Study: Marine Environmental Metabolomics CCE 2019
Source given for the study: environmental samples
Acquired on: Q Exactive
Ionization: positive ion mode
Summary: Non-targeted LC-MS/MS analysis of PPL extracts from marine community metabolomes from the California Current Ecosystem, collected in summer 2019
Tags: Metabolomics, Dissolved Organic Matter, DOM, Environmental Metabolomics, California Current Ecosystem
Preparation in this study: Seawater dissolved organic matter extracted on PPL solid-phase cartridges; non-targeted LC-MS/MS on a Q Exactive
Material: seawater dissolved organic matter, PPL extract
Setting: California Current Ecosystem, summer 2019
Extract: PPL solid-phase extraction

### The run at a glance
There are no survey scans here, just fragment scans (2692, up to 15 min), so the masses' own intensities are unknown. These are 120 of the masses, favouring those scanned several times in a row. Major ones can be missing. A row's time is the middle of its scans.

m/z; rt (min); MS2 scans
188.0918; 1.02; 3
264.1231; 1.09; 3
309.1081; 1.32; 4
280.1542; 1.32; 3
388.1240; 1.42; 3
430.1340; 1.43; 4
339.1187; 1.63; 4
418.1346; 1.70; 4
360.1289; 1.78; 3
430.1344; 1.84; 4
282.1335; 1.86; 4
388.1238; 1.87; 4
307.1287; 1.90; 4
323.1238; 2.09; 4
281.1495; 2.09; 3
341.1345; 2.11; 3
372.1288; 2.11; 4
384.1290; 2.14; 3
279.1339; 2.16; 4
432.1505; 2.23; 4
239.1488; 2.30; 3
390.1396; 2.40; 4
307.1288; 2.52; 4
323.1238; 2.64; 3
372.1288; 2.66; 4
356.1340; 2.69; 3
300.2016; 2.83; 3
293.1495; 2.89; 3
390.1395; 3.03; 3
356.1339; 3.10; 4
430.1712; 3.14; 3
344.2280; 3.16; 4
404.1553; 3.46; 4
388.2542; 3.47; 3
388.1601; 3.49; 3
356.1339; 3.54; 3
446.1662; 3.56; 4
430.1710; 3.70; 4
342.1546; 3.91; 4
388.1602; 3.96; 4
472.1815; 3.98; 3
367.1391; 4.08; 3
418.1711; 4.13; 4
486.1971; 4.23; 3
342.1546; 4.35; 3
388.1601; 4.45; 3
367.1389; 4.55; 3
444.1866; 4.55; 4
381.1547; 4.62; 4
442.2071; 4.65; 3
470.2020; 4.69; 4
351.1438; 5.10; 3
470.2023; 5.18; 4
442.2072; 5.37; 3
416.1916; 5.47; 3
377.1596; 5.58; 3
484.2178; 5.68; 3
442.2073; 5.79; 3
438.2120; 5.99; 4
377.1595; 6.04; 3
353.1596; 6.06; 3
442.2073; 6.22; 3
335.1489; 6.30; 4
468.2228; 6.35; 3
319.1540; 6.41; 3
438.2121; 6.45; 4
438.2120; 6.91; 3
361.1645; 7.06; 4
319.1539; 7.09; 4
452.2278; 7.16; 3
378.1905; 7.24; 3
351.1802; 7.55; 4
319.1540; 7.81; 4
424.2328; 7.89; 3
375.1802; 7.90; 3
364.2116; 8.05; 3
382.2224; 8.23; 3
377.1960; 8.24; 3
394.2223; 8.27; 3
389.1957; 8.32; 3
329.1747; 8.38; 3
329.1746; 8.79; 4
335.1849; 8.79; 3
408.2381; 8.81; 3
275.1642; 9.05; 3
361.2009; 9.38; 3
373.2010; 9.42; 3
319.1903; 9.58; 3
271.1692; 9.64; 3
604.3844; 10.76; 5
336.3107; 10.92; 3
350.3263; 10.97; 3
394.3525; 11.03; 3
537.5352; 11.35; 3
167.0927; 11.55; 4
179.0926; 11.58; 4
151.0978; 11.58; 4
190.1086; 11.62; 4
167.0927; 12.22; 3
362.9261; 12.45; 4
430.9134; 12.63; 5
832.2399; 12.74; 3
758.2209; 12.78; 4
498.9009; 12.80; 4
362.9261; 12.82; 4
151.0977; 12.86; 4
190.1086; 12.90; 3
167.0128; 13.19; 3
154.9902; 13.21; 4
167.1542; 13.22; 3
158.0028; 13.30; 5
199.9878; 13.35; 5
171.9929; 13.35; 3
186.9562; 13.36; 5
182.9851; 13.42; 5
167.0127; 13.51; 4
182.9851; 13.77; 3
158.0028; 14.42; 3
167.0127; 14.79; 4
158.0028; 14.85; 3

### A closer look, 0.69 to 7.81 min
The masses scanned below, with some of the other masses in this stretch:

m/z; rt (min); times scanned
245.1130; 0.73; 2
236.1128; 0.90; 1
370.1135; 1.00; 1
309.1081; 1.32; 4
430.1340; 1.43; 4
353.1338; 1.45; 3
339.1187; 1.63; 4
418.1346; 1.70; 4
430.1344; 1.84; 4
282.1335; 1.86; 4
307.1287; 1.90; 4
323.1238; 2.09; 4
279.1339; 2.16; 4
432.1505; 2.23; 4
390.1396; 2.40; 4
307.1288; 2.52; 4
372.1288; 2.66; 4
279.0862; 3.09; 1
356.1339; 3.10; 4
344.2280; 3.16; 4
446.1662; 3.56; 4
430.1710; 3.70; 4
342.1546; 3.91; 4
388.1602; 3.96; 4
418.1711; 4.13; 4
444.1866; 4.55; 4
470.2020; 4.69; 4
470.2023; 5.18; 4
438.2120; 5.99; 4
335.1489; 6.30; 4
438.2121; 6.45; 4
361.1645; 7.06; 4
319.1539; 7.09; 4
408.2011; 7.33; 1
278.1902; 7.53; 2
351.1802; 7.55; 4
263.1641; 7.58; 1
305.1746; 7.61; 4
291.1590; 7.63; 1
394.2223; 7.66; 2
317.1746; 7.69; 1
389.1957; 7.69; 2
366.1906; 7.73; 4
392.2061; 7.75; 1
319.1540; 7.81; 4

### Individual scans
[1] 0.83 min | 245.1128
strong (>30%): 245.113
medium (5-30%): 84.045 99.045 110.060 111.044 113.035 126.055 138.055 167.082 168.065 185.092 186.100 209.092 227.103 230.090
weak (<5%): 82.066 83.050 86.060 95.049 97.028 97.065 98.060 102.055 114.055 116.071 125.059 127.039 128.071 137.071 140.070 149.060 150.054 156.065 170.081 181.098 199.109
The ion is C10H17N2O5+.
Peak assignments:
  82.066: C5H8N+
  83.050: C5H7O+
  84.045: C4H6NO+
  86.060: C4H8NO+
  95.049: C6H7O+
  97.028: C5H5O2+
  97.065: C6H9O+
  98.060: C5H8NO+
  99.045: C5H7O2+
  102.055: C4H8NO2+
  110.060: C6H8NO+
  111.044: C6H7O2+
  113.035: C4H5N2O2+
  114.055: C5H8NO2+
  116.071: C5H10NO2+
  125.059: C7H9O2+
  126.055: C6H8NO2+
  127.039: C6H7O3+
  128.071: C6H10NO2+
  137.071: C7H9N2O+
  138.055: C7H8NO2+
  140.070: C7H10NO2+
  149.060: C9H9O2+
  156.065: C7H10NO3+ loss of C3H7NO2
  167.082: C8H11N2O2+ loss of C2H6O3
  168.065: C8H10NO3+ loss of C2H7NO2
  170.081: C8H12NO3+ loss of C2H5NO2
  181.098: C9H13N2O2+ loss of CH2O2 + H2O
  185.092: C8H13N2O3+ loss of C2H4O2
  199.109: C9H15N2O3+ loss of CH2O2
  209.092: C10H13N2O3+ loss of 2 H2O
  227.103: C10H15N2O4+ loss of H2O
  230.090: C9H14N2O5+•
  245.113: C10H17N2O5+ precursor

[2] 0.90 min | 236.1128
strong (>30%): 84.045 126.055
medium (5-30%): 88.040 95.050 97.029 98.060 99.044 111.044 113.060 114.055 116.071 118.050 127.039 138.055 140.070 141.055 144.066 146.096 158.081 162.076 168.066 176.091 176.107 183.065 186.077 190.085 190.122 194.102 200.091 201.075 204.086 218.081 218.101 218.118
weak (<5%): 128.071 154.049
C9H18NO6+; most likely C9H17NO6 as [M+H]+. No structure assigned.
Peak assignments:
  84.045: C4H6NO+
  88.040: C3H6NO2+
  95.050: C6H7O+
  97.029: C5H5O2+
  98.060: C5H8NO+
  99.044: C5H7O2+
  111.044: C6H7O2+
  113.060: C6H9O2+
  114.055: C5H8NO2+
  116.071: C5H10NO2+
  118.050: C4H8NO3+
  126.055: C6H8NO2+
  127.039: C6H7O3+
  128.071: C6H10NO2+
  138.055: C7H8NO2+
  140.070: C7H10NO2+
  141.055: C7H9O3+
  144.066: C6H10NO3+ loss of C3H8O3
  154.049: C7H8NO3+
  158.081: C7H12NO3+ loss of C2H6O3
  162.076: C6H12NO4+ loss of C3H6O2
  168.066: C8H10NO3+
  176.091: C7H14NO4+ loss of C2H4O2
  183.065: C9H11O4+ loss of 2 H2O + NH3
  186.077: C8H12NO4+
  200.091: C9H14NO4+ loss of 2 H2O
  204.086: C8H14NO5+ loss of CH4O

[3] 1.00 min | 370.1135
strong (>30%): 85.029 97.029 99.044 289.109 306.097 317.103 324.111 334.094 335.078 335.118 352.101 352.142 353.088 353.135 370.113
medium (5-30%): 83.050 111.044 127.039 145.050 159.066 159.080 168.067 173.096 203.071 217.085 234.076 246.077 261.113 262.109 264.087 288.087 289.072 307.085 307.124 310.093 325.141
Tentative composition C16H20NO9+.
Peak assignments:
  83.050: C5H7O+
  85.029: C4H5O2+
  97.029: C5H5O2+
  99.044: C5H7O2+
  111.044: C6H7O2+
  127.039: C6H7O3+
  145.050: C6H9O4+
  159.066: C7H11O4+
  159.080: C11H11O+
  168.067: C8H10NO3+
  203.071: C12H11O3+
  234.076: C12H12NO4+
  246.077: C13H12NO4+
  261.113: C15H17O4+
  264.087: C13H14NO5+
  288.087: C15H14NO5+
  289.072: C15H13O6+
  310.093: C14H16NO7+ loss of C2H4O2
  334.094: C16H16NO7+ loss of 2 H2O
  353.088: C16H17O9+ loss of NH3
  370.113: C16H20NO9+ precursor

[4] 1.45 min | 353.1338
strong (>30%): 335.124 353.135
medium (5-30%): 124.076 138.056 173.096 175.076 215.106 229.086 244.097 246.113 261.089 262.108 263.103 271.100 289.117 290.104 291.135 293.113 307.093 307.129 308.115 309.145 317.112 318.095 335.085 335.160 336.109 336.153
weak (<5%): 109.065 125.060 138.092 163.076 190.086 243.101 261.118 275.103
Tentative composition C16H21N2O7+.
Peak assignments:
  109.065: C7H9O+
  124.076: C7H10NO+
  125.060: C7H9O2+
  138.056: C7H8NO2+
  138.092: C8H12NO+
  163.076: C10H11O2+
  175.076: C11H11O2+
  190.086: C11H12NO2+
  229.086: C14H13O3+
  244.097: C14H14NO3+
  246.113: C14H16NO3+
  261.089: C13H13N2O4+ loss of C3H8O3
  262.108: C14H16NO4+ loss of C2H5NO3
  263.103: C13H15N2O4+ loss of C3H6O3
  275.103: C14H15N2O4+ loss of C2H6O3
  289.117: C12H19NO7+•
  290.104: C15H16NO5+ loss of CH5NO2
  291.135: C15H19N2O4+ loss of CH2O3
  293.113: C14H17N2O5+ loss of C2H4O2
  307.093: C14H15N2O6+ loss of C2H6O
  307.129: C15H19N2O5+ loss of CH2O2
  309.145: C15H21N2O5+ loss of CO2
  335.124: C16H19N2O6+ loss of H2O
  336.109: C16H18NO7+ loss of NH3
  353.135: C16H21N2O7+ precursor

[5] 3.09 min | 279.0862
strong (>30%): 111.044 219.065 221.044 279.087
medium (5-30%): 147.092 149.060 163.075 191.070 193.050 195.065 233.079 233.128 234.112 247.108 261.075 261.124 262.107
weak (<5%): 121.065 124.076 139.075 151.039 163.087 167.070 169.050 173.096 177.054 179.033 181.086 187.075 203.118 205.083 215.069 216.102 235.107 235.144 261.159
The ion is C14H15O6+.
Peak assignments:
  111.044: C6H7O2+
  121.065: C8H9O+
  139.075: C8H11O2+
  149.060: C9H9O2+
  151.039: C8H7O3+
  163.075: C10H11O2+
  169.050: C8H9O4+
  179.033: C9H7O4+
  191.070: C11H11O3+ loss of C3H4O3
  193.050: C10H9O4+ loss of C4H6O2
  195.065: C10H11O4+ loss of C4H4O2
  219.065: C12H11O4+ loss of C2H4O2
  221.044: C11H9O5+ loss of C3H6O
  279.087: C14H15O6+ precursor

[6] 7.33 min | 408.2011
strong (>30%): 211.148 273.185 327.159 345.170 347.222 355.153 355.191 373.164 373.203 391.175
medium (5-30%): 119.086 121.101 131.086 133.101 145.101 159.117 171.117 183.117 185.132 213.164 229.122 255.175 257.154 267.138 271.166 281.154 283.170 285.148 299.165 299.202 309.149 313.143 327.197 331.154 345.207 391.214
C21H30NO7+; most likely C21H26O7 as [M+NH4]+. No structure assigned.
Peak assignments:
  119.086: C9H11+
  121.101: C9H13+
  131.086: C10H11+
  159.117: C12H15+
  171.117: C13H15+
  183.117: C14H15+
  185.132: C14H17+
  211.148: C16H19+
  213.164: C16H21+
  229.122: C15H17O2+
  255.175: C18H23O+
  257.154: C17H21O2+
  267.138: C18H19O2+
  273.185: C18H25O2+
  281.154: C19H21O2+
  283.170: C19H23O2+
  285.148: C18H21O3+
  299.165: C19H23O3+
  299.202: C20H27O2+
  309.149: C20H21O3+
  313.143: C19H21O4+
  327.159: C20H23O4+
  331.154: C19H23O5+ loss of C2H7NO2
  345.170: C20H25O5+ loss of CH5NO2
  373.164: C21H25O6+ loss of H2O + NH3
  391.175: C21H27O7+ loss of NH3

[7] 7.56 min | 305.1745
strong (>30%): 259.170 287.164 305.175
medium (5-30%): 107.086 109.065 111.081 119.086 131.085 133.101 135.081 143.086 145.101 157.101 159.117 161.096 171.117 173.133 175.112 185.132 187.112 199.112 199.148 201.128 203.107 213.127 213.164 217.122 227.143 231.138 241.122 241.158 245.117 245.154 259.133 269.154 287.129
The ion is C18H25O4+.
Peak assignments:
  107.086: C8H11+
  109.065: C7H9O+
  111.081: C7H11O+
  119.086: C9H11+
  131.085: C10H11+
  135.081: C9H11O+
  143.086: C11H11+
  159.117: C12H15+
  161.096: C11H13O+
  171.117: C13H15+
  173.133: C13H17+
  175.112: C12H15O+
  185.132: C14H17+
  187.112: C13H15O+
  199.112: C14H15O+
  199.148: C15H19+
  201.128: C14H17O+
  203.107: C13H15O2+
  213.127: C15H17O+ loss of C3H8O3
  213.164: C16H21+ loss of C2H4O4
  217.122: C14H17O2+ loss of C4H8O2
  227.143: C16H19O+ loss of C2H6O3
  231.138: C15H19O2+ loss of C3H6O2
  241.122: C16H17O2+
  241.158: C17H21O+ loss of CH2O2 + H2O
  245.154: C16H21O2+ loss of C2H4O2
  259.133: C16H19O3+ loss of C2H6O
  259.170: C17H23O2+ loss of CH2O2
  269.154: C18H21O2+ loss of 2 H2O
  287.164: C18H23O3+ loss of H2O
  305.175: C18H25O4+ precursor

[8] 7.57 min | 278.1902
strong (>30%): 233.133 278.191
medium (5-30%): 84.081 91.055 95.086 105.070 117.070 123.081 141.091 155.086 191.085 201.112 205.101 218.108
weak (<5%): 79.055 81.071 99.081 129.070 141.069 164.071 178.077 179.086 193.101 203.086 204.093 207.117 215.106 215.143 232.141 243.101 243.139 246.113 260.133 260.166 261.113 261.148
The ion is C20H24N+. Likely class: Dibenzocycloheptenes.
Peak assignments:
  81.071: C6H9+
  84.081: C5H10N+
  91.055: C7H7+
  95.086: C7H11+
  105.070: C8H9+
  117.070: C9H9+
  129.070: C10H9+
  155.086: C12H11+
  179.086: C14H11+ loss of C6H13N
  191.085: C15H11+ loss of C5H13N
  205.101: C16H13+ loss of C4H11N
  233.133: C18H17+ loss of C2H7N
  278.191: C20H24N+ precursor

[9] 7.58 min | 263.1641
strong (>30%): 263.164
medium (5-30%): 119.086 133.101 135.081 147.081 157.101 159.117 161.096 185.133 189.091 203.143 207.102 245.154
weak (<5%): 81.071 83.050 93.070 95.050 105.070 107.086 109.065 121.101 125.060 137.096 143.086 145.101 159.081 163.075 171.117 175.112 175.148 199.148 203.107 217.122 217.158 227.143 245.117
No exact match. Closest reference: artemisinin, CC1CCC2C(C)C(=O)OC3OC4(C)CCC1C32OO4 ([M+H-H2O]+ 265.1434), shifted by -1.9793 (+CH2 -O). Ion formula C16H23O3+. The formula is firmer than the structure.
Peak assignments:
  81.071: C6H9+
  93.070: C7H9+
  95.050: C6H7O+
  105.070: C8H9+
  107.086: C8H11+
  109.065: C7H9O+
  119.086: C9H11+
  121.101: C9H13+
  135.081: C9H11O+
  143.086: C11H11+
  147.081: C10H11O+
  159.081: C11H11O+
  159.117: C12H15+
  161.096: C11H13O+
  171.117: C13H15+ loss of C3H8O3
  175.112: C12H15O+ loss of C4H8O2
  175.148: C13H19+ loss of C3H4O3
  185.133: C14H17+ loss of C2H6O3
  189.091: C12H13O2+ loss of C4H10O
  199.148: C15H19+ loss of CH2O2 + H2O
  203.143: C14H19O+ loss of C2H4O2
  207.102: C12H15O3+ loss of C4H8
  227.143: C16H19O+ loss of 2 H2O
  245.154: C16H21O2+ loss of H2O
  263.164: C16H23O3+ precursor

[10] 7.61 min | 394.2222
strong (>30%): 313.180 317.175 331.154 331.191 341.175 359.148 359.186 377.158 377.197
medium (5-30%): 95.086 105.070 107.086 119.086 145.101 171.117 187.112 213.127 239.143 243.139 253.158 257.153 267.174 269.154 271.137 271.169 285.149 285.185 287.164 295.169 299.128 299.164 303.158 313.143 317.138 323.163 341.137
C21H32NO6+; most likely C21H28O6 as [M+NH4]+. No structure assigned.
Peak assignments:
  95.086: C7H11+
  105.070: C8H9+
  107.086: C8H11+
  119.086: C9H11+
  171.117: C13H15+
  187.112: C13H15O+
  243.139: C16H19O2+
  269.154: C18H21O2+
  285.149: C18H21O3+
  285.185: C19H25O2+
  287.164: C18H23O3+
  295.169: C20H23O2+
  299.128: C18H19O4+
  299.164: C19H23O3+
  313.143: C19H21O4+
  313.180: C20H25O3+
  317.138: C18H21O5+
  317.175: C19H25O4+ loss of C2H7NO2
  331.191: C20H27O4+ loss of CH5NO2
  341.175: C21H25O4+ loss of 2 H2O + NH3
  359.186: C21H27O5+ loss of H2O + NH3
  377.197: C21H29O6+ loss of NH3

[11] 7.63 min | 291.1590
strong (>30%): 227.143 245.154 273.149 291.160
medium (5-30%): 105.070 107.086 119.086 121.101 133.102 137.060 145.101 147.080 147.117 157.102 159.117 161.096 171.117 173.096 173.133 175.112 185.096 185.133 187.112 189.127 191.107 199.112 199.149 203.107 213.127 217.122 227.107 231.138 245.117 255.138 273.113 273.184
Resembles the [M+H-H2O]+ spectrum of artemisinin (CC1CCC2C(C)C(=O)OC3OC4(C)CCC1C32OO4, m/z 265.1434); the precursor differs by +C2H2. Ion formula C17H23O4+. Treat the relationship as a lead only.
Peak assignments:
  105.070: C8H9+
  107.086: C8H11+
  119.086: C9H11+
  121.101: C9H13+
  147.080: C10H11O+
  147.117: C11H15+
  159.117: C12H15+
  161.096: C11H13O+
  171.117: C13H15+
  173.133: C13H17+
  175.112: C12H15O+
  185.096: C13H13O+
  185.133: C14H17+
  187.112: C13H15O+
  189.127: C13H17O+
  191.107: C12H15O2+
  199.112: C14H15O+ loss of C3H8O3
  199.149: C15H19+ loss of C2H4O4
  203.107: C13H15O2+ loss of C4H8O2
  213.127: C15H17O+ loss of C2H6O3
  217.122: C14H17O2+ loss of C3H6O2
  227.143: C16H19O+ loss of CH2O2 + H2O
  231.138: C15H19O2+ loss of C2H4O2
  245.154: C16H21O2+ loss of CH2O2
  255.138: C17H19O2+ loss of 2 H2O
  273.149: C17H21O3+ loss of H2O
  291.160: C17H23O4+ precursor

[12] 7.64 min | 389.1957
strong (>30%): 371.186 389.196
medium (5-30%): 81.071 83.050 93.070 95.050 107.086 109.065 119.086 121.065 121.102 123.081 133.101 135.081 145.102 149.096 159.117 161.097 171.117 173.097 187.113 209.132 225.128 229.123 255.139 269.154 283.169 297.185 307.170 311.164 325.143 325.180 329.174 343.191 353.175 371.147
The ion is C22H29O6+.
Peak assignments:
  81.071: C6H9+
  83.050: C5H7O+
  93.070: C7H9+
  95.050: C6H7O+
  107.086: C8H11+
  109.065: C7H9O+
  119.086: C9H11+
  121.065: C8H9O+
  121.102: C9H13+
  123.081: C8H11O+
  135.081: C9H11O+
  149.096: C10H13O+
  159.117: C12H15+
  161.097: C11H13O+
  171.117: C13H15+
  187.113: C13H15O+
  209.132: C16H17+
  225.128: C16H17O+
  229.123: C15H17O2+
  255.139: C17H19O2+
  269.154: C18H21O2+
  283.169: C19H23O2+
  297.185: C20H25O2+ loss of C2H4O4
  307.170: C21H23O2+
  311.164: C20H23O3+ loss of C2H6O3
  325.180: C21H25O3+ loss of CH2O2 + H2O
  329.174: C20H25O4+ loss of C2H4O2
  343.191: C21H27O4+ loss of CH2O2
  353.175: C22H25O4+ loss of 2 H2O
  371.186: C22H27O5+ loss of H2O
  389.196: C22H29O6+ precursor

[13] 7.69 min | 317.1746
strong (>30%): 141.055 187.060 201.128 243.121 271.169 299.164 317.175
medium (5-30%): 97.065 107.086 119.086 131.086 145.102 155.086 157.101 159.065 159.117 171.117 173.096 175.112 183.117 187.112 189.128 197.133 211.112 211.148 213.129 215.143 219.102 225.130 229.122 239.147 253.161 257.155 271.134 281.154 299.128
The ion is C19H25O4+.
Peak assignments:
  97.065: C6H9O+
  107.086: C8H11+
  119.086: C9H11+
  131.086: C10H11+
  141.055: C7H9O3+
  155.086: C12H11+
  159.065: C7H11O4+
  159.117: C12H15+
  171.117: C13H15+
  175.112: C12H15O+
  183.117: C14H15+
  187.112: C13H15O+
  189.128: C13H17O+
  197.133: C15H17+
  201.128: C14H17O+
  211.112: C15H15O+
  211.148: C16H19+
  213.129: C15H17O+
  215.143: C15H19O+
  219.102: C13H15O3+ loss of C6H10O
  229.122: C15H17O2+ loss of C4H8O2
  257.155: C17H21O2+ loss of C2H4O2
  271.134: C17H19O3+ loss of C2H6O
  271.169: C18H23O2+ loss of CH2O2
  281.154: C19H21O2+ loss of 2 H2O
  299.164: C19H23O3+ loss of H2O
  317.175: C19H25O4+ precursor

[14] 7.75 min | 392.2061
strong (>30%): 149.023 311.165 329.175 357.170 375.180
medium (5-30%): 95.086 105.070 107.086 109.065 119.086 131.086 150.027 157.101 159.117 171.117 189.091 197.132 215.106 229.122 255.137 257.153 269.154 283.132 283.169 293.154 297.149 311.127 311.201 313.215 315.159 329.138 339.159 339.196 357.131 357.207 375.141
C21H30NO6+; most likely C21H26O6 as [M+NH4]+. No structure assigned.
Peak assignments:
  95.086: C7H11+
  105.070: C8H9+
  107.086: C8H11+
  109.065: C7H9O+
  119.086: C9H11+
  131.086: C10H11+
  149.023: C8H5O3+
  159.117: C12H15+
  171.117: C13H15+
  189.091: C12H13O2+
  229.122: C15H17O2+
  257.153: C17H21O2+
  269.154: C18H21O2+
  283.169: C19H23O2+
  293.154: C20H21O2+
  297.149: C19H21O3+
  311.165: C20H23O3+
  315.159: C19H23O4+ loss of C2H7NO2
  329.138: C19H21O5+
  329.175: C20H25O4+ loss of CH5NO2
  339.159: C21H23O4+ loss of 2 H2O + NH3
  357.170: C21H25O5+ loss of H2O + NH3
  375.180: C21H27O6+ loss of NH3

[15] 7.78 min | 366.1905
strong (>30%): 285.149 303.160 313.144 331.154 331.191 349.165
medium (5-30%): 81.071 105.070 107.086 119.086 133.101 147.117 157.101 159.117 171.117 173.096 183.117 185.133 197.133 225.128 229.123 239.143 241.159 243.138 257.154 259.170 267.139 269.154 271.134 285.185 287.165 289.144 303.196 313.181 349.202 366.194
C19H28NO6+; most likely C19H24O6 as [M+NH4]+. No structure assigned.
Peak assignments:
  81.071: C6H9+
  105.070: C8H9+
  107.086: C8H11+
  119.086: C9H11+
  147.117: C11H15+
  159.117: C12H15+
  171.117: C13H15+
  183.117: C14H15+
  185.133: C14H17+
  197.133: C15H17+
  225.128: C16H17O+
  229.123: C15H17O2+
  239.143: C17H19O+
  241.159: C17H21O+
  243.138: C16H19O2+
  257.154: C17H21O2+
  259.170: C17H23O2+
  267.139: C18H19O2+
  269.154: C18H21O2+
  271.134: C17H19O3+
  285.149: C18H21O3+
  287.165: C18H23O3+ loss of CH5NO3
  289.144: C17H21O4+ loss of C2H7NO2
  303.160: C18H23O4+ loss of CH5NO2
  313.144: C19H21O4+ loss of 2 H2O + NH3
  331.154: C19H23O5+ loss of H2O + NH3
  349.165: C19H25O6+ loss of NH3
  366.194: C19H28NO6+ precursor

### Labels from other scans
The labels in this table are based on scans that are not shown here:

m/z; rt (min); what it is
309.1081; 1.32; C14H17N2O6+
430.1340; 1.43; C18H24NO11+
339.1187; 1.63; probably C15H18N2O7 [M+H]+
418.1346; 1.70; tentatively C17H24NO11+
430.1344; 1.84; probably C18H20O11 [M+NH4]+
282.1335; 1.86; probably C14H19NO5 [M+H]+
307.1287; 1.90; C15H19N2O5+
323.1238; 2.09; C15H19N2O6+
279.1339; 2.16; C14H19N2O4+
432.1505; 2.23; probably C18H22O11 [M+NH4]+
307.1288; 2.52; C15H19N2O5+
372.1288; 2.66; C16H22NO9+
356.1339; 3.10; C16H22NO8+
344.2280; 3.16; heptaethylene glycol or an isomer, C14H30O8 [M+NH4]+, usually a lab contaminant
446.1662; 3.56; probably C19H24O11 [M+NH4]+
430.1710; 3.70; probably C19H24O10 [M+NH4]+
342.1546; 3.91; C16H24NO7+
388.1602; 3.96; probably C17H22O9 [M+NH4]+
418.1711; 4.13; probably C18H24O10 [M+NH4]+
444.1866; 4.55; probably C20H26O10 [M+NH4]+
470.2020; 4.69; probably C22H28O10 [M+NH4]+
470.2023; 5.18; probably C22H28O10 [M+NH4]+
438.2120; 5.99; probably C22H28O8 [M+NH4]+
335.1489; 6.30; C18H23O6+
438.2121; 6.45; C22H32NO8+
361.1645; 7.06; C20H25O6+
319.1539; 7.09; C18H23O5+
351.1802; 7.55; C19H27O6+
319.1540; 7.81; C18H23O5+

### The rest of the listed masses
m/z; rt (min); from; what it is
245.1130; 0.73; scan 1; C10H17N2O5+
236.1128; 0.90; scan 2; probably C9H17NO6 [M+H]+
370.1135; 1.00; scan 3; tentatively C16H20NO9+
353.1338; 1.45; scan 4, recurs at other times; tentatively C16H21N2O7+ (perhaps background, or a peak's tail)
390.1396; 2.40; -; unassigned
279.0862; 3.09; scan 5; C14H15O6+
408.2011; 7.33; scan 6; probably C21H26O7 [M+NH4]+
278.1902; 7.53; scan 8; C20H24N+
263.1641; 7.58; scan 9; C16H23O3+
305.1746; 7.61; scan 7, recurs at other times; C18H25O4+ (perhaps background, or a peak's tail)
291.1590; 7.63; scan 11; C17H23O4+
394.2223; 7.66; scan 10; probably C21H28O6 [M+NH4]+
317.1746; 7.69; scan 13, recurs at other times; C19H25O4+ (perhaps background, or a peak's tail)
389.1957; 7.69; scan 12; C22H29O6+
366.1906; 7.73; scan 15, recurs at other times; probably C19H24O6 [M+NH4]+ (perhaps background, or a peak's tail)
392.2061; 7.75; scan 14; probably C21H26O6 [M+NH4]+